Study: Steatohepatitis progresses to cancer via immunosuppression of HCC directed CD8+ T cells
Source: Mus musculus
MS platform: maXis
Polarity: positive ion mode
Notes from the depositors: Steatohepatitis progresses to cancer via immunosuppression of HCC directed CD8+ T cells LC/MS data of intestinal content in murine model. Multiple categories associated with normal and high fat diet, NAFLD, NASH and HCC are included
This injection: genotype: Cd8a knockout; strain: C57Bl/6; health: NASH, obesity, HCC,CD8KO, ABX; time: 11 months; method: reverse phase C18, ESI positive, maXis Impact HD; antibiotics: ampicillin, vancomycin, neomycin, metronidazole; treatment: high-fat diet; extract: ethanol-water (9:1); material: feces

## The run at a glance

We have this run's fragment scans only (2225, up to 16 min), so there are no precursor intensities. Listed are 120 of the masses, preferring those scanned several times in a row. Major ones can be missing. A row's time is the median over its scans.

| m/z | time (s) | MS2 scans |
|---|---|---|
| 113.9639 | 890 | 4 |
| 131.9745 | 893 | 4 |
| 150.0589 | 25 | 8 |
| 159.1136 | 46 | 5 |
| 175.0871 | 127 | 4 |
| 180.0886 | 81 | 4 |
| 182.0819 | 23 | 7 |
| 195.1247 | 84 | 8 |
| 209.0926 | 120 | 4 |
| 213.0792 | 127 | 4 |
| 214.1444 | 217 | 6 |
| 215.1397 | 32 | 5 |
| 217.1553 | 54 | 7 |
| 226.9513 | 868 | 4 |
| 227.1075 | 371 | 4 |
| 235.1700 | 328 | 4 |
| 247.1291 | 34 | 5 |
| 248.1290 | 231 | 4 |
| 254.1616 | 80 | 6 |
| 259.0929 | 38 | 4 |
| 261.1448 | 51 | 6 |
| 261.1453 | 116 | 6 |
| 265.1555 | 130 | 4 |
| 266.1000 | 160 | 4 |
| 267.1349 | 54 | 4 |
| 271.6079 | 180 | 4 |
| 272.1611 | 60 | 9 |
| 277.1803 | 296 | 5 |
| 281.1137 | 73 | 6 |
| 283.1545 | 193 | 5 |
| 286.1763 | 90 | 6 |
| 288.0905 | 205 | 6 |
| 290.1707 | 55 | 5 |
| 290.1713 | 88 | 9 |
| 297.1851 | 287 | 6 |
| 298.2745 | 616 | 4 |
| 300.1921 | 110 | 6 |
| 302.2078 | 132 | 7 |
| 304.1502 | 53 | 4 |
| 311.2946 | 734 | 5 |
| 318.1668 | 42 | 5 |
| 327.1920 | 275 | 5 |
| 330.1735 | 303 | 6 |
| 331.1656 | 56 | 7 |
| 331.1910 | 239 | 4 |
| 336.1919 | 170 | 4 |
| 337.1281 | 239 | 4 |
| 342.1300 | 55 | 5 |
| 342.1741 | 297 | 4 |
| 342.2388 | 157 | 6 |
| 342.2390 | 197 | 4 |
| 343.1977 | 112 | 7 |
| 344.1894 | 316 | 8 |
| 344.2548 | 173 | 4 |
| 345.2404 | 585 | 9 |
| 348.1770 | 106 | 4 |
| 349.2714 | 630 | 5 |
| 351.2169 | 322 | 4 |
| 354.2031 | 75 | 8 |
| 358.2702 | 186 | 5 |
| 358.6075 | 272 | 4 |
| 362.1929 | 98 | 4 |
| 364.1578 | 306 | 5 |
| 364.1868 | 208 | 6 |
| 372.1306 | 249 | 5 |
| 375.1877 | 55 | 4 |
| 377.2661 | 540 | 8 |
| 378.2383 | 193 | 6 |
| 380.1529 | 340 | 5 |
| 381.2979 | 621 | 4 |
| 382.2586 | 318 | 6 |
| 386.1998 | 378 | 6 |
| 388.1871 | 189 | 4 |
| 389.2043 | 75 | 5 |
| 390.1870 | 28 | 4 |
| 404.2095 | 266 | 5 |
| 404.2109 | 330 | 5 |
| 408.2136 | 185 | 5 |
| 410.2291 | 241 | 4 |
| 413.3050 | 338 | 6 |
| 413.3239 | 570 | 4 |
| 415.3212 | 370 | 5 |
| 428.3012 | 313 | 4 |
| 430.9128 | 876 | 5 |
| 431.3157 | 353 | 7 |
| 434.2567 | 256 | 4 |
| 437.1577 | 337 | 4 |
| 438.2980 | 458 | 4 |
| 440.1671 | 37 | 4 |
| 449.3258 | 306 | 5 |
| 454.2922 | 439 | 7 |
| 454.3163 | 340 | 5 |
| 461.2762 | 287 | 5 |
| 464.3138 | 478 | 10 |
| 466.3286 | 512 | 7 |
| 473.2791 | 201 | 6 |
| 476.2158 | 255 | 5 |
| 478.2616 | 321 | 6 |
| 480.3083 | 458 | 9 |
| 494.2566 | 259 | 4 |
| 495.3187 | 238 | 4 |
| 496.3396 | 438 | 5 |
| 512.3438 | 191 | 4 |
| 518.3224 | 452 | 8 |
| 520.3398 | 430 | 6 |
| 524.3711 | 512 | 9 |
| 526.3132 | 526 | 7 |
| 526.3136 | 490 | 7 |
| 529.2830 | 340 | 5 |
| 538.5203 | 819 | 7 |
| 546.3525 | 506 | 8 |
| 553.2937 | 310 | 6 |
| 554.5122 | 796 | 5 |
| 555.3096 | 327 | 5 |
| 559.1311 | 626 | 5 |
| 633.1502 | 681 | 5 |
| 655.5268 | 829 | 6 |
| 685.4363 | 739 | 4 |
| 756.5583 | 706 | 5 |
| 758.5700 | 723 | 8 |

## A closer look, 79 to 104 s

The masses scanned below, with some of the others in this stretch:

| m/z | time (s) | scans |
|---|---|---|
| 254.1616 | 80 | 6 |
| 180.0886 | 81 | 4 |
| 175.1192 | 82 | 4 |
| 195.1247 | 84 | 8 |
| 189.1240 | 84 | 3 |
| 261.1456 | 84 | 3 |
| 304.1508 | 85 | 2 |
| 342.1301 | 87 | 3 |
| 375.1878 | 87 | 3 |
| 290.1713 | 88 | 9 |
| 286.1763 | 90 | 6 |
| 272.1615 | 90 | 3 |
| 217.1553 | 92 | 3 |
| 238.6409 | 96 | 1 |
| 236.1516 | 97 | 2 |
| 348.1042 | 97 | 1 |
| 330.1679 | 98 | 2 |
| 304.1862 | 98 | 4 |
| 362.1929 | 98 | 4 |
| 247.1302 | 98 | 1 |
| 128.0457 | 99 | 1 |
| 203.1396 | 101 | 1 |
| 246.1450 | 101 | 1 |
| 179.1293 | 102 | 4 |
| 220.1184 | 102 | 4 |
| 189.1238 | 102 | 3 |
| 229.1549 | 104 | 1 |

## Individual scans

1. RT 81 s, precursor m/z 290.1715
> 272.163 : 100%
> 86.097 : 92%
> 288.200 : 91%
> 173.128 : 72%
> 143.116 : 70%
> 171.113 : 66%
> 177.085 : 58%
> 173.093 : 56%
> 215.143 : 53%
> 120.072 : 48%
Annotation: Neutral losses: H2O to 272.163. Small ions: 86.097 C5H12N+. Possible markers: 86.097 (leucine or isoleucine immonium). Formula: undetermined. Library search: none.

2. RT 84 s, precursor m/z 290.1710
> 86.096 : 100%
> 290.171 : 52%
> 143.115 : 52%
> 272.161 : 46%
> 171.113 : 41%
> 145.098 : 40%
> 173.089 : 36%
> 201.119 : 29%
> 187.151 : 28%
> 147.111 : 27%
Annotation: Best ion formula, uncertain: C12H24N3O5+.

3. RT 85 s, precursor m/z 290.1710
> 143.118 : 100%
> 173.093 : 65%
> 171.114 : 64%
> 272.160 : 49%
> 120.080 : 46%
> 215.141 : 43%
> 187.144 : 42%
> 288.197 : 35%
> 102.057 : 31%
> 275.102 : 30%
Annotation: Neutral losses: H2O to 272.160. Ranked ion formulas (unconfirmed): C12H24N3O5+ 0.86. If right, neutral C12H23N3O5, [M+H]+. If C12H24N3O5+: assigned product ions: 272.160 C12H22N3O4+, 215.141 C10H19N2O3+, 187.144 C9H19N2O2+, 173.093 C7H13N2O3+, 171.114 C8H15N2O2+, 143.118 C7H15N2O+, 120.080 C8H10N+, 102.057 C4H8NO2+. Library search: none.

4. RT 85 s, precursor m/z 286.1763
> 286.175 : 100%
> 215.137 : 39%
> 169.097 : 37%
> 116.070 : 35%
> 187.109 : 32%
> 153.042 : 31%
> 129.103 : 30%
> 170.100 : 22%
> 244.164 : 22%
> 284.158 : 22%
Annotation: Best ion formula, uncertain: C13H24N3O4+. A better scan would help confirm this. Estimated probability 0.66.
Candidates for C13H23N3O4 [M+H]+, with the chance of each:
15% Ala-Pro-Val, CC(N)C(=O)N1CCCC1C(=O)NC(C(=O)O)C(C)C
85% none of these
Assigned peaks:
286.175 precursor
244.164 C11H22N3O3+ (C2H2O lost)
215.137 C10H19N2O3+ (C3H5NO lost)
187.109 C8H15N2O3+ (C5H9NO lost)
169.097 C8H13N2O2+
129.103 C6H13N2O+
116.070 C5H10NO2+

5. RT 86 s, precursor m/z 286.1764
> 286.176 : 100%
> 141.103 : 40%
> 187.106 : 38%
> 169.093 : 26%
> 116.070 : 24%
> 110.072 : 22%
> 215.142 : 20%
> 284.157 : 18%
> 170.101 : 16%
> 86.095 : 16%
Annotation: Best ion formula, uncertain: C13H24N3O4+. A better scan would help confirm this. Estimated probability 0.69.
Candidates for C13H23N3O4 [M+H]+, with the chance of each:
15% Ala-Pro-Val, CC(N)C(=O)N1CCCC1C(=O)NC(C(=O)O)C(C)C
85% none of these
Assigned peaks:
286.176 precursor
187.106 C8H15N2O3+ (C5H9NO lost)
141.103 C7H13N2O+
116.070 C5H10NO2+
110.072 C5H8N3+
86.095 C5H12N+

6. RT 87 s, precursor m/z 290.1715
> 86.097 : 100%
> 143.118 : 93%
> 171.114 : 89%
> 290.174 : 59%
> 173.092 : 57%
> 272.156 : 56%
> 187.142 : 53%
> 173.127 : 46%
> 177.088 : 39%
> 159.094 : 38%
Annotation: Ion C12H24N3O5+, likely [M+H]+ of C12H23N3O5; structure open. A better scan would help confirm this. Estimated probability 0.72.
Assigned peaks:
290.174 precursor
187.142 C9H19N2O2+
177.088 C6H13N2O4+
173.127 C8H17N2O2+
173.092 C7H13N2O3+
171.114 C8H15N2O2+
143.118 C7H15N2O+
86.097 C5H12N+

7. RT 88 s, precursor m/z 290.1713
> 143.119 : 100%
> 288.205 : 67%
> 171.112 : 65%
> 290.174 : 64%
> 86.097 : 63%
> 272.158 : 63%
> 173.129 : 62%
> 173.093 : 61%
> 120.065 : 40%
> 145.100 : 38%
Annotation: Best ion formula, uncertain: C12H24N3O5+. Estimated probability 0.60.
Candidates for C12H23N3O5 [M+H]+, with the chance of each:
13% Leu-Gly-Thr, CC(C)CC(N)C(=O)NCC(=O)NC(C(=O)O)C(C)O
7% Gly-Leu-Thr, CC(C)CC(NC(=O)CN)C(=O)NC(C(=O)O)C(C)O
7% Gly-Ile-Thr, CCC(C)C(NC(=O)CN)C(=O)NC(C(=O)O)C(C)O
4% Ala-Val-Thr, CC(N)C(=O)NC(C(=O)NC(C(=O)O)C(C)O)C(C)C
69% none of these
Assigned peaks:
290.174 precursor
272.158 C12H22N3O4+ (H2O lost)
173.129 C8H17N2O2+
173.093 C7H13N2O3+
171.112 C8H15N2O2+
145.100 C11H13+
143.119 C7H15N2O+
120.065 C4H10NO3+
86.097 C5H12N+

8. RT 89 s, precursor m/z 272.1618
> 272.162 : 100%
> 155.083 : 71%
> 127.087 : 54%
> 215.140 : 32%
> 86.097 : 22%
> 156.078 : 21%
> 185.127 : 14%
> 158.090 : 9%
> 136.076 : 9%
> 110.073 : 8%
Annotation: Appears at about the same time as scan 6, and together they fit one molecule, C12H23N3O5, as [M+H]+ there and [M+H-H2O]+ here. From this scan alone: Tentatively Gly-Pro-Val, CC(C)C(NC(=O)C1CCCN1C(=O)CN)C(=O)O or a related isomer (C12H21N3O4, [M+H]+). A better scan would help confirm this. Estimated probability 0.56.
Assigned peaks:
272.162 precursor
215.140 C10H19N2O3+ (C2H3NO lost)
185.127 C9H17N2O2+ (C3H5NO2 lost)
155.083 C7H11N2O2+
136.076 C8H10NO+
127.087 C6H11N2O+
86.097 C5H12N+

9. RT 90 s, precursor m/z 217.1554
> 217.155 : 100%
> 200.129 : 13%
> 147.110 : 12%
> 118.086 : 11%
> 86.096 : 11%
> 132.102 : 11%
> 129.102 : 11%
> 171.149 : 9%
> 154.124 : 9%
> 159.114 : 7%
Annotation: Ion C10H21N2O3+, likely [M+H]+ of C10H20N2O3; structure open. Estimated probability 0.81. Likely class: Carboxylic acids and derivatives.
Assigned peaks:
217.155 precursor
200.129 C10H18NO3+ (NH3 lost)
171.149 C9H19N2O+ (CH2O2 lost)
159.114 C7H15N2O2+ (C3H6O lost)
154.124 C9H16NO+ (CH5NO2 lost)
132.102 C6H14NO2+ (C4H7NO lost)
129.102 C6H13N2O+ (C4H8O2 lost)
118.086 C5H12NO2+ (C5H9NO lost)
86.096 C5H12N+

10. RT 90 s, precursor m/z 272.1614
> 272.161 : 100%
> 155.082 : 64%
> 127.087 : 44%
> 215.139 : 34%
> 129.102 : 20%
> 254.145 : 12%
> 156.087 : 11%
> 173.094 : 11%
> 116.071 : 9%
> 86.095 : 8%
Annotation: Appears at about the same time as scan 6, and the two masses fit one molecule, C12H23N3O5, as [M+H]+ there and [M+H-H2O]+ here. Without that clue: Tentatively Gly-Pro-Val, CC(C)C(NC(=O)C1CCCN1C(=O)CN)C(=O)O or a related isomer (C12H21N3O4, [M+H]+). Estimated probability 0.56.
Assigned peaks:
272.161 precursor
215.139 C10H19N2O3+ (C2H3NO lost)
155.082 C7H11N2O2+
129.102 C6H13N2O+
127.087 C6H11N2O+
116.071 C5H10NO2+
86.095 C5H12N+

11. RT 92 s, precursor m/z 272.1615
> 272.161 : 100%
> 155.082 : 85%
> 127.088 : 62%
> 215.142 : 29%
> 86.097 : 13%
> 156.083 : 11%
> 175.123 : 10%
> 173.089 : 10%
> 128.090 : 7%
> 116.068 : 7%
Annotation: Elutes with scan 6, and the two masses fit one molecule, C12H23N3O5, as [M+H]+ there and [M+H-H2O]+ here. From this scan alone: Tentatively Gly-Pro-Val, CC(C)C(NC(=O)C1CCCN1C(=O)CN)C(=O)O or a related isomer (C12H21N3O4, [M+H]+). Estimated probability 0.57.
Assigned peaks:
272.161 precursor
175.123 C11H15N2+
155.082 C7H11N2O2+
127.088 C6H11N2O+
86.097 C5H12N+

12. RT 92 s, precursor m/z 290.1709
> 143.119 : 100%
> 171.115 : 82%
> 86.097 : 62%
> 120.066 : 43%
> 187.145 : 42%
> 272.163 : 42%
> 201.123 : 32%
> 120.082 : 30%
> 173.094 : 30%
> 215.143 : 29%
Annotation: Small ions: 86.097 C5H12N+. Possible markers: 86.097 (leucine or isoleucine immonium). Formula: undetermined. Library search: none.

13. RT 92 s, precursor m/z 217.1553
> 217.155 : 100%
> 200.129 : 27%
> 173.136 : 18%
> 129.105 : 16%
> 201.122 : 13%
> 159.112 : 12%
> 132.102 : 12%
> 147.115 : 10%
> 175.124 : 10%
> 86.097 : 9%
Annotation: Best ion formula, uncertain: C10H21N2O3+.

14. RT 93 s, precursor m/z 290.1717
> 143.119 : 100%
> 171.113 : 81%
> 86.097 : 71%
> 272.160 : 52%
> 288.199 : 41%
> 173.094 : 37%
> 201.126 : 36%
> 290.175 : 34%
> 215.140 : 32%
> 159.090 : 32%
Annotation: Best ion formula, uncertain: C12H24N3O5+. Estimated probability 0.54.
Candidates for C12H23N3O5 [M+H]+, with the chance of each:
38% Gly-Ile-Thr, CCC(C)C(NC(=O)CN)C(=O)NC(C(=O)O)C(C)O
62% none of these
Assigned peaks:
272.160 C12H22N3O4+ (H2O lost)
215.140 C10H19N2O3+ (C2H5NO2 lost)
171.113 C8H15N2O2+
159.090 C10H11N2+
143.119 C7H15N2O+
86.097 C5H12N+

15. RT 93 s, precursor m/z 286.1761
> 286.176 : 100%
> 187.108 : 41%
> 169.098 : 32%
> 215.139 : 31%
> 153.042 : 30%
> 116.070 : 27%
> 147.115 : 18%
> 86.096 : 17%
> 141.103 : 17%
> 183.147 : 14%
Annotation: Tentatively Ala-Pro-Val, CC(N)C(=O)N1CCCC1C(=O)NC(C(=O)O)C(C)C or a related isomer (C13H23N3O4, [M+H]+). Estimated probability 0.56. Likely class: Carboxylic acids and derivatives. A better scan would help confirm this.
Assigned peaks:
286.176 precursor
215.139 C10H19N2O3+ (C3H5NO lost)
187.108 C8H15N2O3+ (C5H9NO lost)
169.098 C8H13N2O2+
147.115 C11H15+
141.103 C7H13N2O+
116.070 C5H10NO2+
86.096 C5H12N+

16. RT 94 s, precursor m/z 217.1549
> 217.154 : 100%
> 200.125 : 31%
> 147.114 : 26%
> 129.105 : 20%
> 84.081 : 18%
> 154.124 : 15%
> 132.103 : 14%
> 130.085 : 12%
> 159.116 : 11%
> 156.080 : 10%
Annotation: Ion C10H21N2O3+, likely [M+H]+ of C10H20N2O3; structure open.

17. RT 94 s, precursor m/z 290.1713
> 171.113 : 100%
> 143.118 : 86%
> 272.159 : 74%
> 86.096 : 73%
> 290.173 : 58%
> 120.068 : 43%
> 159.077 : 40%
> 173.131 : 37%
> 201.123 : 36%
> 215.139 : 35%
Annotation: Best ion formula, uncertain: C12H24N3O5+. Estimated probability 0.60.
Candidates for C12H23N3O5 [M+H]+, with the chance of each:
10% Leu-Gly-Thr, CC(C)CC(N)C(=O)NCC(=O)NC(C(=O)O)C(C)O
5% Gly-Ile-Thr, CCC(C)C(NC(=O)CN)C(=O)NC(C(=O)O)C(C)O
5% Gly-Leu-Thr, CC(C)CC(NC(=O)CN)C(=O)NC(C(=O)O)C(C)O
80% none of these
Assigned peaks:
290.173 precursor
272.159 C12H22N3O4+ (H2O lost)
215.139 C10H19N2O3+ (C2H5NO2 lost)
201.123 C9H17N2O3+ (C3H7NO2 lost)
171.113 C8H15N2O2+
159.077 C6H11N2O3+
143.118 C7H15N2O+
86.096 C5H12N+

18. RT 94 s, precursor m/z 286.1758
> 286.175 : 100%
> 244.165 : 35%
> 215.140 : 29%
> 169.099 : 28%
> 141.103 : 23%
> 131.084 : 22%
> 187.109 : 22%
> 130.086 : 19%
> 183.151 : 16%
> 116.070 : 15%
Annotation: Tentatively Ala-Pro-Val, CC(N)C(=O)N1CCCC1C(=O)NC(C(=O)O)C(C)C or a related isomer (C13H23N3O4, [M+H]+). A better scan would help confirm this. Estimated probability 0.56.
Assigned peaks:
286.175 precursor
244.165 C11H22N3O3+ (C2H2O lost)
215.140 C10H19N2O3+ (C3H5NO lost)
187.109 C8H15N2O3+ (C5H9NO lost)
183.151 C10H19N2O+
141.103 C7H13N2O+
131.084 C10H11+
130.086 C6H12NO2+
116.070 C5H10NO2+

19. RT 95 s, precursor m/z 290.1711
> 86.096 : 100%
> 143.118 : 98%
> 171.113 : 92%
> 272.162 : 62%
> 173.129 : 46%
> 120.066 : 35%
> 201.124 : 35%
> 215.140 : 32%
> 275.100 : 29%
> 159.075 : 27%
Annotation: Ion C12H24N3O5+, likely [M+H]+ of C12H23N3O5; structure open. Estimated probability 0.79.
Candidates for C12H23N3O5 [M+H]+, with the chance of each:
20% Gly-Ile-Thr, CCC(C)C(NC(=O)CN)C(=O)NC(C(=O)O)C(C)O
10% Leu-Gly-Thr, CC(C)CC(N)C(=O)NCC(=O)NC(C(=O)O)C(C)O
6% Gly-Leu-Thr, CC(C)CC(NC(=O)CN)C(=O)NC(C(=O)O)C(C)O
64% none of these
Assigned peaks:
272.162 C12H22N3O4+ (H2O lost)
215.140 C10H19N2O3+ (C2H5NO2 lost)
201.124 C9H17N2O3+ (C3H7NO2 lost)
173.129 C8H17N2O2+
171.113 C8H15N2O2+
159.075 C6H11N2O3+
143.118 C7H15N2O+
120.066 C4H10NO3+
86.096 C5H12N+

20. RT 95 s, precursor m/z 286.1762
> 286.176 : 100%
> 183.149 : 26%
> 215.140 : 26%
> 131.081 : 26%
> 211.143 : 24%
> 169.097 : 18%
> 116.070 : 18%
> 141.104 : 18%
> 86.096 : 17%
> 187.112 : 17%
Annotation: Tentatively Ala-Pro-Val, CC(N)C(=O)N1CCCC1C(=O)NC(C(=O)O)C(C)C or a related isomer (C13H23N3O4, [M+H]+). A better scan would help confirm this. Estimated probability 0.57.
Assigned peaks:
286.176 precursor
215.140 C10H19N2O3+ (C3H5NO lost)
211.143 C11H19N2O2+ (C2H5NO2 lost)
183.149 C10H19N2O+
169.097 C8H13N2O2+
141.104 C7H13N2O+
131.081 C5H11N2O2+
116.070 C5H10NO2+
86.096 C5H12N+

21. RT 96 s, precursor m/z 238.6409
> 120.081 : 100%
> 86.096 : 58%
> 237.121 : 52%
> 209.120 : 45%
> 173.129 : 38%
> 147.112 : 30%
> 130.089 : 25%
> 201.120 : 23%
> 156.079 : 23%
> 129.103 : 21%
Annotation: Formula: undetermined. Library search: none.

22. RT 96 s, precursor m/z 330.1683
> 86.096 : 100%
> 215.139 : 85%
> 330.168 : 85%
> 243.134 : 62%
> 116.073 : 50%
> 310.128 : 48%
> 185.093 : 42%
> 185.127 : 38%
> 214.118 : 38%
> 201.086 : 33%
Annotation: Small ions: 86.096 C5H12N+. Possible markers: 86.096 (leucine or isoleucine immonium). Formula: undetermined. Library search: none.

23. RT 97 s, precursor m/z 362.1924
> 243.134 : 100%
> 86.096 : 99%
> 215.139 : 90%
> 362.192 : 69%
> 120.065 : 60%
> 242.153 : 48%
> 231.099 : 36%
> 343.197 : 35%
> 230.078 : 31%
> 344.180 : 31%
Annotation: Best ion formula, uncertain: C15H28N3O7+. Estimated probability 0.68.
Candidates for C15H27N3O7 [M+H]+, with the chance of each:
14% Ile-Glu-Thr, CCC(C)C(N)C(=O)NC(CCC(=O)O)C(=O)NC(C(=O)O)C(C)O
11% Leu-Glu-Thr, CC(C)CC(N)C(=O)NC(CCC(=O)O)C(=O)NC(C(=O)O)C(C)O
3% CCC(C)C(N)C(=O)NC(CCC(=O)O)C(=O)NC(CCO)C(=O)O (in silico)
72% none of these
Assigned peaks:
362.192 precursor
344.180 C15H26N3O6+ (H2O lost)
243.134 C11H19N2O4+
231.099 C9H15N2O5+
215.139 C10H19N2O3+
120.065 C4H10NO3+
86.096 C5H12N+

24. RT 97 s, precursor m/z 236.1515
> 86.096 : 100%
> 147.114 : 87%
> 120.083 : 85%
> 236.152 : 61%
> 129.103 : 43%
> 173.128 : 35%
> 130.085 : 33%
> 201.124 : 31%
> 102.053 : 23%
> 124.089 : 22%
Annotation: Small ions: 86.096 C5H12N+. Possible markers: 86.096 (leucine or isoleucine immonium). Formula: undetermined. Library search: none.

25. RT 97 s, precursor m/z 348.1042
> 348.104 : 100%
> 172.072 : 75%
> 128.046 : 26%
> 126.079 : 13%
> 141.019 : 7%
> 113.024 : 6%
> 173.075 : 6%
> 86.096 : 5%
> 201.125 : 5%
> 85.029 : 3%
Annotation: Tentatively Cc1ncc([N+](=O)[O-])n1CCOC1OC(C(=O)O)C(O)C(O)C1O or a related isomer (C12H17N3O9, [M+H]+). Estimated probability 0.52.
Assigned peaks:
348.104 precursor
201.125 C9H17N2O3+
172.072 C6H10N3O3+
141.019 C6H5O4+
128.046 C4H6N3O2+
113.024 C5H5O3+
86.096 C5H12N+
85.029 C4H5O2+

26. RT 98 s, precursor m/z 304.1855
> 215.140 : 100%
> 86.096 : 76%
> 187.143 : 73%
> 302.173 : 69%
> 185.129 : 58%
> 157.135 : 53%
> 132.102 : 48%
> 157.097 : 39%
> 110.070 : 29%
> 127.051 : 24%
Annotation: Ion C13H26N3O5+, likely [M+H]+ of C13H25N3O5; structure open. A better scan would help confirm this. Estimated probability 0.82.
Assigned peaks:
215.140 C10H19N2O3+ (C3H7NO2 lost)
187.143 C9H19N2O2+
185.129 C9H17N2O2+
157.135 C8H17N2O+
157.097 C7H13N2O2+
132.102 C6H14NO2+
127.051 C5H7N2O2+
110.070 C5H8N3+
86.096 C5H12N+

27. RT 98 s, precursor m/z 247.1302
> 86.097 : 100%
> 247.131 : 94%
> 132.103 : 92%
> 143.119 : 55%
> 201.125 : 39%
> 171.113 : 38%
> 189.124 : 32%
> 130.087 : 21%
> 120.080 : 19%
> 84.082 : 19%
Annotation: Ion C10H19N2O5+, likely [M+H]+ of C10H18N2O5; structure open. Estimated probability 0.83. Likely class: Carboxylic acids and derivatives.
Candidates for C10H18N2O5 [M+H]+, with the chance of each:
14% aspartylleucine, CC(C)CC(NC(=O)C(N)CC(=O)O)C(=O)O
4% Asp-Ile, CCC(C)C(NC(=O)C(N)CC(=O)O)C(=O)O
3% beta-Aspartylleucine, CC(C)CC(NC(=O)CC(N)C(=O)O)C(=O)O
3% Leu-Asp, CC(C)CC(N)C(=O)NC(CC(=O)O)C(=O)O
76% none of these
Assigned peaks:
247.131 precursor
201.125 C9H17N2O3+ (CH2O2 lost)
189.124 C8H17N2O3+ (C2H2O2 lost)
171.113 C8H15N2O2+ (C2H4O3 lost)
143.119 C7H15N2O+
132.103 C6H14NO2+
130.087 C6H12NO2+
120.080 C8H10N+
86.097 C5H12N+
84.082 C5H10N+

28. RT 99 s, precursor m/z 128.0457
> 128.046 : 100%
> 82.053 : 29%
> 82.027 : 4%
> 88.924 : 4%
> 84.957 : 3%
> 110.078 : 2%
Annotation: Ion C4H6N3O2+, likely [M+H]+ of C4H5N3O2; structure open.

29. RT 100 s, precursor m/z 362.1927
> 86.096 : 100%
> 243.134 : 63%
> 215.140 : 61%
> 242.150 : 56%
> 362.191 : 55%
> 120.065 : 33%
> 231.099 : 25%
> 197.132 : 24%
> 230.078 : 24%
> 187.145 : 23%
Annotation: Ion C15H28N3O7+, likely [M+H]+ of C15H27N3O7; structure open. Estimated probability 0.95.
Assigned peaks:
362.191 precursor
243.134 C11H19N2O4+
242.150 C11H20N3O3+
215.140 C10H19N2O3+
187.145 C9H19N2O2+
120.065 C4H10NO3+
86.096 C5H12N+

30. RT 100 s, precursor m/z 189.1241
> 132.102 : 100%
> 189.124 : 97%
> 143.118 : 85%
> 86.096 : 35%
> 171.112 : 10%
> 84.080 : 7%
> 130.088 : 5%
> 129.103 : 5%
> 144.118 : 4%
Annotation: The ion is C8H17N2O3+. Estimated probability 1.00. Likely class: Carboxylic acids and derivatives.
Assigned peaks:
189.124 precursor
171.112 C8H15N2O2+ (H2O lost)
143.118 C7H15N2O+ (CH2O2 lost)
132.102 C6H14NO2+ (C2H3NO lost)
129.103 C6H13N2O+ (C2H4O2 lost)
86.096 C5H12N+
84.080 C5H10N+

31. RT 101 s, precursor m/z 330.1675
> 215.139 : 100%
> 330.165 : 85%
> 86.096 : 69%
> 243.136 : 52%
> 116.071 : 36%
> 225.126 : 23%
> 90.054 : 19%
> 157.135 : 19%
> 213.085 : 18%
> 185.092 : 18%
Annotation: Small ions: 157.135 C8H17N2O+, 116.071 C5H10NO2+, 90.054 C3H8NO2+, 86.096 C5H12N+. Possible markers: 86.096 (leucine or isoleucine immonium). Ranked ion formulas (unconfirmed): C15H20N7O2+ 0.16; C14H24N3O6+ 0.10. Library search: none.

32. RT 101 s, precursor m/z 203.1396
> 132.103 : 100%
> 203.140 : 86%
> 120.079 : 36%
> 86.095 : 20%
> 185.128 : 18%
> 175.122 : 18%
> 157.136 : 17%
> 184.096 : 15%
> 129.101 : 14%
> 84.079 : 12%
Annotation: Ion C9H19N2O3+, likely [M+H]+ of C9H18N2O3; structure open. Estimated probability 0.91. Likely class: Carboxylic acids and derivatives.
Candidates for C9H18N2O3 [M+H]+, with the chance of each:
15% Ala-Ile, CCC(C)C(NC(=O)C(C)N)C(=O)O
7% Ala-Leu, CC(C)CC(NC(=O)C(C)N)C(=O)O
78% none of these
Assigned peaks:
203.140 precursor
185.128 C9H17N2O2+ (H2O lost)
132.103 C6H14NO2+ (C3H5NO lost)
129.101 C6H13N2O+ (C3H6O2 lost)
120.079 C8H10N+
86.095 C5H12N+
84.079 C5H10N+

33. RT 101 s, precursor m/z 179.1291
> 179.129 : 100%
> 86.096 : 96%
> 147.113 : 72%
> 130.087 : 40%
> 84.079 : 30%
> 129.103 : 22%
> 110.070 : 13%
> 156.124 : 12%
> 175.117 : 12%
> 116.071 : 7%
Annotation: Small ions: 86.096 C5H12N+. Possible markers: 86.096 (leucine or isoleucine immonium). Formula: undetermined. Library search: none.

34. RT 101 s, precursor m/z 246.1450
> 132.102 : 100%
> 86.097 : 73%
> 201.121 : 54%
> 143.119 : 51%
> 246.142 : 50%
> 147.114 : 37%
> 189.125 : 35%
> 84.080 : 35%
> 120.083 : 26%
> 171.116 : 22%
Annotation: Ranked ion formulas (unconfirmed): C10H20N3O4+ 0.84. If right, neutral C10H19N3O4, [M+H]+. If C10H20N3O4+: assigned ions: 201.121 C9H17N2O3+, 189.125 C8H17N2O3+, 147.114 C6H15N2O2+, 143.119 C7H15N2O+, 132.102 C6H14NO2+, 86.097 C5H12N+, 84.080 C5H10N+. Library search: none. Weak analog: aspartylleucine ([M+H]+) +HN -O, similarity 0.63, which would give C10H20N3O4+.

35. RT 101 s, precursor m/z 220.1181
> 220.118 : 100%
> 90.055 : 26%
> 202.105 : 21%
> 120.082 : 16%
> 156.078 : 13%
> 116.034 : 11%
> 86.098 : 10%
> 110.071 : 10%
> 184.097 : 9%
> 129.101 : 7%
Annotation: Best ion formula, uncertain: C9H18NO5+. Estimated probability 0.87.
Candidates for C9H17NO5 [M+H]+, with the chance of each:
34% pantothenic acid, CC(C)(CO)C(O)C(=O)NCCC(=O)O
8% Hyacinthacine c4, CC1C(O)C(O)C2C(O)C(O)C(CO)N12
5% 2-[(2,4-dihydroxy-3,3-dimethylbutanoyl)amino]propanoic acid, CC(NC(=O)C(O)C(C)(C)CO)C(=O)O
53% none of these
Assigned peaks:
220.118 precursor
202.105 C9H16NO4+ (H2O lost)
184.097 C9H14NO3+ (2 H2O lost)
120.082 C8H10N+
116.034 C4H6NO3+
90.055 C3H8NO2+
86.098 C5H12N+

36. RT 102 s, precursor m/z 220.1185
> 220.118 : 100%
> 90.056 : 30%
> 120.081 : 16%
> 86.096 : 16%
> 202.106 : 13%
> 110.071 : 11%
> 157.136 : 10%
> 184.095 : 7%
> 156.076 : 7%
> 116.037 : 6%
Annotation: The ion is C9H18NO5+. Estimated probability 0.93.
Candidates for C9H17NO5 [M+H]+, with the chance of each:
34% pantothenic acid, CC(C)(CO)C(O)C(=O)NCCC(=O)O
4% 2-[(2,4-dihydroxy-3,3-dimethylbutanoyl)amino]propanoic acid, CC(NC(=O)C(O)C(C)(C)CO)C(=O)O
3% 2-[(2,4-dihydroxy-3-methylpentanoyl)amino]propanoic acid, CC(NC(=O)C(O)C(C)C(C)O)C(=O)O
59% none of these
Assigned peaks:
220.118 precursor
202.106 C9H16NO4+ (H2O lost)
184.095 C9H14NO3+ (2 H2O lost)
120.081 C8H10N+
90.056 C3H8NO2+
86.096 C5H12N+

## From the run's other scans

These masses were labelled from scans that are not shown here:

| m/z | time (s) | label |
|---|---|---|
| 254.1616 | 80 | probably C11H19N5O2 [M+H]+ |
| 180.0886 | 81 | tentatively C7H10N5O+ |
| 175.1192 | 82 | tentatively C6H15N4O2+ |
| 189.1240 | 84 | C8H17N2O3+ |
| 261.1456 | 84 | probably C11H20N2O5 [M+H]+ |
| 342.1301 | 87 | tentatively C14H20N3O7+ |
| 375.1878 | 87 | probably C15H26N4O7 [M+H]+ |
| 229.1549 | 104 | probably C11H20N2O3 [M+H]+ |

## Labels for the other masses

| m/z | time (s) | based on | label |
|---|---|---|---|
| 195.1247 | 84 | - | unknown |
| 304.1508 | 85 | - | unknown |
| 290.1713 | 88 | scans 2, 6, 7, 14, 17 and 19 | probably C12H23N3O5 [M+H]+ |
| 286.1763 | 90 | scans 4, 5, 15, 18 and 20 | tentatively Ala-Pro-Val or an isomer, C13H23N3O4 [M+H]+ |
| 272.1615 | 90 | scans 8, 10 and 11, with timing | tentatively Gly-Pro-Val or an isomer, C12H21N3O4 [M+H]+, though it may just be [M+H-H2O]+ of the molecule that gives 290.1713 (C12H23N3O5) |
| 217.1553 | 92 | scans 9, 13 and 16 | probably C10H20N2O3 [M+H]+ |
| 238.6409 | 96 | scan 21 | unknown |
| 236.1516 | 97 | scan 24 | unknown |
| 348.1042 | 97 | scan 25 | tentatively Cc1ncc([N+](=O)[O-])n1CCOC1OC(C(=O)O)C(O)C(O)C1O or an isomer, C12H17N3O9 [M+H]+ |
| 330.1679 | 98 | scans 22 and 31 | unknown |
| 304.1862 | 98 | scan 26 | probably C13H25N3O5 [M+H]+ |
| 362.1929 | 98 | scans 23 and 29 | probably C15H27N3O7 [M+H]+ |
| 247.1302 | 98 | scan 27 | probably C10H18N2O5 [M+H]+ |
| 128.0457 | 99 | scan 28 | probably C4H5N3O2 [M+H]+ |
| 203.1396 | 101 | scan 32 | probably C9H18N2O3 [M+H]+ |
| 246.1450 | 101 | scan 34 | unknown |
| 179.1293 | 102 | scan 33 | unknown |
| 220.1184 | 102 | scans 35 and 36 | tentatively C9H18NO5+ |
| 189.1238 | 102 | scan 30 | C8H17N2O3+ |